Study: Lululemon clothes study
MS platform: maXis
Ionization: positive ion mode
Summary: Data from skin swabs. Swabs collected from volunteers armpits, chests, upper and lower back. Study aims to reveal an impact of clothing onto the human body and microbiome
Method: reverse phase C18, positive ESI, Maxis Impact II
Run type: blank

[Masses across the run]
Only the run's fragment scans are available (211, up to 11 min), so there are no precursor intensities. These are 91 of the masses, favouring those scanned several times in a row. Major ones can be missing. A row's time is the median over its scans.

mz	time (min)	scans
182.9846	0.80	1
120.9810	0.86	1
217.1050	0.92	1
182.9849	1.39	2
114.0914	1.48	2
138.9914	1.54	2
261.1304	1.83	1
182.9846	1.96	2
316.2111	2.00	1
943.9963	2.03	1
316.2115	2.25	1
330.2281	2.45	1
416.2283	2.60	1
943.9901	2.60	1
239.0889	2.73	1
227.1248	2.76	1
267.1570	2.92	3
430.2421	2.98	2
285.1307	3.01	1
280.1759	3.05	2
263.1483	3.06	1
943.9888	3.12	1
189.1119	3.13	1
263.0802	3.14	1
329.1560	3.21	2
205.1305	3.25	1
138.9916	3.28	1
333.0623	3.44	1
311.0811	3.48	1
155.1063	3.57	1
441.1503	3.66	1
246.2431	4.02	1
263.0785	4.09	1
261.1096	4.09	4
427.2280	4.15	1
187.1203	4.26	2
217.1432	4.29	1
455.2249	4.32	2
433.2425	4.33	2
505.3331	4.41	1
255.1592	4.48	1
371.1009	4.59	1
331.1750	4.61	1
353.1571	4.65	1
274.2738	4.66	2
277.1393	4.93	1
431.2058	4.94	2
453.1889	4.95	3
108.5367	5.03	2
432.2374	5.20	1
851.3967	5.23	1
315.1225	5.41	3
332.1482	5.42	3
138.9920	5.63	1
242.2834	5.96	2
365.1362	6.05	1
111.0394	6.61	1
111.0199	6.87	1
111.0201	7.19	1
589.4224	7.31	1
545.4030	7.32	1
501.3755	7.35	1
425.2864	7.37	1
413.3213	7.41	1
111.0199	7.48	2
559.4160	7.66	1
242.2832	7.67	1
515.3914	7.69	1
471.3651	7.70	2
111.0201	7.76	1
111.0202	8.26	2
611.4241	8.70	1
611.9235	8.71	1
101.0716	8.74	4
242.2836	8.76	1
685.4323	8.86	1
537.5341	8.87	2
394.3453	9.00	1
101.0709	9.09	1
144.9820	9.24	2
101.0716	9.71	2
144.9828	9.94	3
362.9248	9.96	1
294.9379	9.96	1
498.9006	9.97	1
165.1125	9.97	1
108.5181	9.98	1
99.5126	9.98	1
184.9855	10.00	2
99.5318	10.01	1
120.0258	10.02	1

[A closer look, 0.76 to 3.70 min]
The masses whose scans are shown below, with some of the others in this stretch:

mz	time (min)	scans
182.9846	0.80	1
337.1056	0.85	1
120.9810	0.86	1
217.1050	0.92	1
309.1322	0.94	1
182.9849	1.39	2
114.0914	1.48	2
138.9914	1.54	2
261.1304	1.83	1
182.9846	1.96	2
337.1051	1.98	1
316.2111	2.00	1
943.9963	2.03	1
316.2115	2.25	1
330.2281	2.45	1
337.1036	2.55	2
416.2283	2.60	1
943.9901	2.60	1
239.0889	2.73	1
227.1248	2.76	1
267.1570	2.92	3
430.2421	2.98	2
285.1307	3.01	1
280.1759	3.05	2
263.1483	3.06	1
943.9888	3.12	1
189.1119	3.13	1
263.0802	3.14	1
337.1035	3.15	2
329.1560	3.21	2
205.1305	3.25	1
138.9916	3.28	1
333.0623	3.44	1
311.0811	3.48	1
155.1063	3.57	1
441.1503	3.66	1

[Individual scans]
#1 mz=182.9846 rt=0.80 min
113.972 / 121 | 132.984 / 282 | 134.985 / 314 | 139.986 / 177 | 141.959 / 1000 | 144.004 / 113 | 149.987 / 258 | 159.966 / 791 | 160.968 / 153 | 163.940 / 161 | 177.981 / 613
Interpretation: Likely inorganic or metal-containing ion. A better scan would help confirm this.

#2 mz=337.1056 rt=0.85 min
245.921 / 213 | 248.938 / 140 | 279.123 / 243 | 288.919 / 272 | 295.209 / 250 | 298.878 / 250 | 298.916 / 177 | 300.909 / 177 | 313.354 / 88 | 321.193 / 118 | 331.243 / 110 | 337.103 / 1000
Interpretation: Best ion formula, uncertain: C18H18NaO5+. Another ion of the same compound would help confirm this. Some main peaks are unassigned, so the spectrum may be mixed.

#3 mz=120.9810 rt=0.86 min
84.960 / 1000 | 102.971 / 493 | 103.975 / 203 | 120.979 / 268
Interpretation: Likely inorganic or metal-containing ion. A better scan would help confirm this.

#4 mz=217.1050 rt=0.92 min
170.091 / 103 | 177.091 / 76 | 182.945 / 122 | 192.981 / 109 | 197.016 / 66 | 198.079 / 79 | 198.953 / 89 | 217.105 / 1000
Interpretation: Best ion formula, uncertain: C10H17O5+. A better scan would help confirm this.

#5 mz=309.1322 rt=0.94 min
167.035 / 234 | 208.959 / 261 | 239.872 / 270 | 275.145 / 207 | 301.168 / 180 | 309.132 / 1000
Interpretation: Best ion formula, uncertain: C14H22NaO6+. Another ion of the same compound would help confirm this.

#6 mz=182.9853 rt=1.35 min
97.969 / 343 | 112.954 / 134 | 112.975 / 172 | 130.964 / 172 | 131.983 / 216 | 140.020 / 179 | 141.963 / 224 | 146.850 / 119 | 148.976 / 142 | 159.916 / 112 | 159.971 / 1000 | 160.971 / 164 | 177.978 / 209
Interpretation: Likely inorganic or metal-containing ion.

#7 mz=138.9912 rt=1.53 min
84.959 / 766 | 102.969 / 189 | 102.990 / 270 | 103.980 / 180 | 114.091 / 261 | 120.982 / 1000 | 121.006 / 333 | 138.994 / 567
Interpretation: Likely inorganic or metal-containing ion.

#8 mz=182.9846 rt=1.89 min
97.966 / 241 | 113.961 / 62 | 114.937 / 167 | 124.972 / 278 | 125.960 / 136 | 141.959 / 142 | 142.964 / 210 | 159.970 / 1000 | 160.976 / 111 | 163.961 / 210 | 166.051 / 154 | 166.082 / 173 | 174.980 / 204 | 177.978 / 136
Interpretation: Likely inorganic or metal-containing ion. A better scan would help confirm this.

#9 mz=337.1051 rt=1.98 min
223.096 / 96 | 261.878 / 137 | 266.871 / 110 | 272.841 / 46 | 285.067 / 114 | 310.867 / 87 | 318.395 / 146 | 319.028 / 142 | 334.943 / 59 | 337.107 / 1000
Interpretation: Composition C18H18NaO5+; not identified further. Another ion of the same compound would help confirm this.

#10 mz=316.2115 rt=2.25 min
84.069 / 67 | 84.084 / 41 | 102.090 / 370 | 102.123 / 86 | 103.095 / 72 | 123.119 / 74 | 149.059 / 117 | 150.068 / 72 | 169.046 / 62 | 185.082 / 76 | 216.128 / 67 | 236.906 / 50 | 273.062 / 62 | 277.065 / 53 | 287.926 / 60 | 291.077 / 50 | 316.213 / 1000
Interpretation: Composition C16H30NO5+; not identified further. A better scan would help confirm this.

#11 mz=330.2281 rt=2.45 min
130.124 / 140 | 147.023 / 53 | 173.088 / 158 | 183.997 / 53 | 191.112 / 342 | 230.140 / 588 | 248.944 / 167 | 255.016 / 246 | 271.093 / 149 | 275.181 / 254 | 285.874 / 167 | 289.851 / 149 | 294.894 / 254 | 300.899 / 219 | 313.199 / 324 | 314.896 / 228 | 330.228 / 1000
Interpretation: Best ion formula, uncertain: C17H32NO5+. A better scan would help confirm this.

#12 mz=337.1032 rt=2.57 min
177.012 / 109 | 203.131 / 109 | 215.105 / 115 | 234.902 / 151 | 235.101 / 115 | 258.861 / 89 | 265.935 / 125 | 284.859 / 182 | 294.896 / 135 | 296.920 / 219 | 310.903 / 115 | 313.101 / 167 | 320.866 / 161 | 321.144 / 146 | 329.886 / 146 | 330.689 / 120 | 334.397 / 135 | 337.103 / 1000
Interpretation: Best ion formula, uncertain: C18H18NaO5+. Another ion of the same compound would help confirm this. Some main peaks are unassigned, so the spectrum may be mixed.

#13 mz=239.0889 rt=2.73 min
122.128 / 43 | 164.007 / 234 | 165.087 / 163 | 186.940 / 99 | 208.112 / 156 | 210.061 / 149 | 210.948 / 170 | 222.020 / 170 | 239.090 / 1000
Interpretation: Composition C10H16NaO5+; not identified further. Another ion of the same compound would help confirm this.

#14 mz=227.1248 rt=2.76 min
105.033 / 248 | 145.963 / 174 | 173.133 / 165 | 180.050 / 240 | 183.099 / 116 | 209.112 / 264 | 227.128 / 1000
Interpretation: Best ion formula, uncertain: C10H20NaO4+. Another ion of the same compound would help confirm this.

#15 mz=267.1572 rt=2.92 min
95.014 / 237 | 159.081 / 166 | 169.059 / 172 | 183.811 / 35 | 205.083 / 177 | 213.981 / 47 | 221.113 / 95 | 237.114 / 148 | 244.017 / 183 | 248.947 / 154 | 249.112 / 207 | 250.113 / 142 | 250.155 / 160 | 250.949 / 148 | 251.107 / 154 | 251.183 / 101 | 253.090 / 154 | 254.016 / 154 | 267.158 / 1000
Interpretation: Best ion formula, uncertain: C15H23O4+. A better scan would help confirm this. Some main peaks are unassigned, so the spectrum may be mixed.

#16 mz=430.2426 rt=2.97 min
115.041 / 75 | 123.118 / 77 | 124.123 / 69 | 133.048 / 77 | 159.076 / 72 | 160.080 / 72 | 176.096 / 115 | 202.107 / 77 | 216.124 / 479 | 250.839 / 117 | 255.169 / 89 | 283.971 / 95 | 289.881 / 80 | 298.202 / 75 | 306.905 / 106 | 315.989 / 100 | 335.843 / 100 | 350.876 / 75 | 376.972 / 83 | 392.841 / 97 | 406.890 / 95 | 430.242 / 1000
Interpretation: Composition C21H36NO8+; not identified further. A better scan would help confirm this.

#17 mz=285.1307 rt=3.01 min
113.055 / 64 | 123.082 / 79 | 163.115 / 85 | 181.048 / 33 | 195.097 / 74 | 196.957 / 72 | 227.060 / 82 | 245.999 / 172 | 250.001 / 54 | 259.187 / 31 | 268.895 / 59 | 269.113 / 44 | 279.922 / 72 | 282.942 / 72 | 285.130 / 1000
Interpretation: Best ion formula, uncertain: C12H22NaO6+. Another ion of the same compound would help confirm this.

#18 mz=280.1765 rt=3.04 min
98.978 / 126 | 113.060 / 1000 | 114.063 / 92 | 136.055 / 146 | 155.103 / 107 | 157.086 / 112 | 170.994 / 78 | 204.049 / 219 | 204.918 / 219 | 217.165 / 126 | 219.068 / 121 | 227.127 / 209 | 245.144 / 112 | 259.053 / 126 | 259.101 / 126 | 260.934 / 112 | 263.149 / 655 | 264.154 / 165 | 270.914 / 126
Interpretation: Best ion formula, uncertain: C12H26NO6+. A better scan would help confirm this.
Fragment ions: 263.149: C12H23O6+; 227.127: C12H19O4+; 113.060: C6H9O2+

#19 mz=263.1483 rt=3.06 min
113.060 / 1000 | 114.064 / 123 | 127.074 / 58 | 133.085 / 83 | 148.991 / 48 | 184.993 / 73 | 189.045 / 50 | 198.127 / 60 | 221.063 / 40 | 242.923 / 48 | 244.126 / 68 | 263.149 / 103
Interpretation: Best ion formula, uncertain: C12H23O6+. A better scan would help confirm this.
Fragment ions: 263.149: C12H23O6+ precursor; 133.085: C6H13O3+; 127.074: C7H11O2+; 113.060: C6H9O2+

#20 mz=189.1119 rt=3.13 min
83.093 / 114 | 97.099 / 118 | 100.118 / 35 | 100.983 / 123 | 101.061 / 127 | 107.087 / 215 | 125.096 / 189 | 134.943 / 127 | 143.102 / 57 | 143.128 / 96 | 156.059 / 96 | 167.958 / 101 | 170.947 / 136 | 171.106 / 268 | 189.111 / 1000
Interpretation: C9H17O4+; most likely C9H16O4 as [M+H]+. No structure assigned.

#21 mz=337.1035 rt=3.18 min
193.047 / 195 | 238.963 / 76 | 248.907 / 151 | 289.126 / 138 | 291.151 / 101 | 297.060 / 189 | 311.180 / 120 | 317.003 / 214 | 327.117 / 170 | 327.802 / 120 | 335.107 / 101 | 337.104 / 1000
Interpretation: Best ion formula, uncertain: C18H18NaO5+. Another ion of the same compound would help confirm this.

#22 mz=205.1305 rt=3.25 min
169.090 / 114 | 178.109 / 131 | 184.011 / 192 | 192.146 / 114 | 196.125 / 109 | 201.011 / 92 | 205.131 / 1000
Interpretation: Best ion formula, uncertain: C10H18N2NaO+. A better scan would help confirm this.

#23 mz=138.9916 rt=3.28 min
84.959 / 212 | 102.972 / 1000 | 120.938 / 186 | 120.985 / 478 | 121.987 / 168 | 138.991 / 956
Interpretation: Reads as calcium adduct ion (CaCH7O5+).

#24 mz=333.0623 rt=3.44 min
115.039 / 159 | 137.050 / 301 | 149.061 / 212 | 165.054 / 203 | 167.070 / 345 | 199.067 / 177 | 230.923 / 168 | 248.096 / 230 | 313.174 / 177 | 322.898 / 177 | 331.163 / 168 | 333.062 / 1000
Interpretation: Tentatively Sulfadimethoxine, COc1cc(NS(=O)(=O)c2ccc(N)cc2)nc(OC)n1 (C12H14N4O4S, [M+Na]+). Likely class: Benzene and substituted derivatives. Another ion of the same compound would help confirm this.
Fragment ions: 333.062: C12H14N4NaO4S+ precursor; 167.070: C9H11O3+; 149.061: C9H9O2+; 115.039: C5H7O3+

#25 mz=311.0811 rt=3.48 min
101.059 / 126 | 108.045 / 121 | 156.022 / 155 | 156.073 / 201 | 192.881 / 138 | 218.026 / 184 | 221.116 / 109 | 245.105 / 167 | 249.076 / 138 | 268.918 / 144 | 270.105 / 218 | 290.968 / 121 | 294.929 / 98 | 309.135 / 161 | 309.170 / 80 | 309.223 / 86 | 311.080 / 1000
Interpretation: Elutes with scan 24, and the two masses fit one molecule, C12H14N4O4S, as [M+Na]+ there and [M+H]+ here. So this ion is probably C12H15N4O4S+.

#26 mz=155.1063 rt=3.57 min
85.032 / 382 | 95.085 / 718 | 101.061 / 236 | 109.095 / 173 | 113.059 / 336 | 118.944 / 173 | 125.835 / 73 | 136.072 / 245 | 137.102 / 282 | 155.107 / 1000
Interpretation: Best ion formula, uncertain: C9H15O2+.

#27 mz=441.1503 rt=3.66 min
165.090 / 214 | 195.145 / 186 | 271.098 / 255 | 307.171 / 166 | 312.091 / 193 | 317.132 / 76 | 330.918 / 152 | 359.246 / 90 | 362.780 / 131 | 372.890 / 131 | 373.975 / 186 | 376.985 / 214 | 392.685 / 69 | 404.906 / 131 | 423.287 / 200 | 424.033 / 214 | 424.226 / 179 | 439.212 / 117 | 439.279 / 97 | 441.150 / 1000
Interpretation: Composition C22H26NaO8+; not identified further. Another ion of the same compound would help confirm this. Some main peaks are unassigned, so the spectrum may be mixed.

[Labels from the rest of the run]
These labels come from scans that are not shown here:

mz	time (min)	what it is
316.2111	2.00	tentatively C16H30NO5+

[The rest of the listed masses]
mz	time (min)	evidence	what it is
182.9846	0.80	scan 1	probably an inorganic or metal-containing ion
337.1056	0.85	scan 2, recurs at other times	tentatively C18H18NaO5+ (the spectrum may be mixed) (perhaps background, or a peak's tail)
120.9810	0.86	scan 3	probably an inorganic or metal-containing ion
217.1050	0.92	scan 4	tentatively C10H17O5+
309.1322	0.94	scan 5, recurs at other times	tentatively C14H22NaO6+ (perhaps background, or a peak's tail)
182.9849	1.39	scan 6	probably an inorganic or metal-containing ion
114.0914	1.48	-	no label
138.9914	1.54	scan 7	probably an inorganic or metal-containing ion
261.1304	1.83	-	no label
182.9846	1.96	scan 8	probably an inorganic or metal-containing ion
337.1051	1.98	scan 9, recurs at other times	probably C18H18NaO5+ (perhaps background, or a peak's tail)
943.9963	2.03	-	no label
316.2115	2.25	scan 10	probably C16H30NO5+
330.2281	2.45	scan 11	tentatively C17H32NO5+
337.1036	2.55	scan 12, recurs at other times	tentatively C18H18NaO5+ (the spectrum may be mixed) (perhaps background, or a peak's tail)
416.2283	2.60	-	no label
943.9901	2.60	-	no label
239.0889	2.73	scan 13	probably C10H16NaO5+
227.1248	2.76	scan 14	tentatively C10H20NaO4+
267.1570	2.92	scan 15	tentatively C15H23O4+ (the spectrum may be mixed)
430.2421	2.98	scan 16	probably C21H36NO8+
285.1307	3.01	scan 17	tentatively C12H22NaO6+
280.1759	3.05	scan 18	tentatively C12H26NO6+
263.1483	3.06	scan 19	tentatively C12H23O6+
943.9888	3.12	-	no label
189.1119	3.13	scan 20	probably C9H16O4 [M+H]+
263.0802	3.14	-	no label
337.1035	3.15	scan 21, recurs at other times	tentatively C18H18NaO5+ (perhaps background, or a peak's tail)
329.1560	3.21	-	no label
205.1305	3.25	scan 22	tentatively C10H18N2NaO+
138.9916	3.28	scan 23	probably a calcium adduct ion
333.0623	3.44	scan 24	tentatively Sulfadimethoxine, C12H14N4O4S [M+Na]+, often an added standard
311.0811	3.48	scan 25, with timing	probably [M+H]+ of the molecule that gives 333.0623 (tentatively Sulfadimethoxine), often an added standard
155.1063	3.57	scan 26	tentatively C9H15O2+
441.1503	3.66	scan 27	probably C22H26NaO8+ (the spectrum may be mixed)

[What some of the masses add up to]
- At 3.44 min, 2 masses probably come from one molecule, tentatively Sulfadimethoxine (C12H14N4O4S), often an added standard: 333.0623 [M+Na]+ and 311.0811 [M+H]+.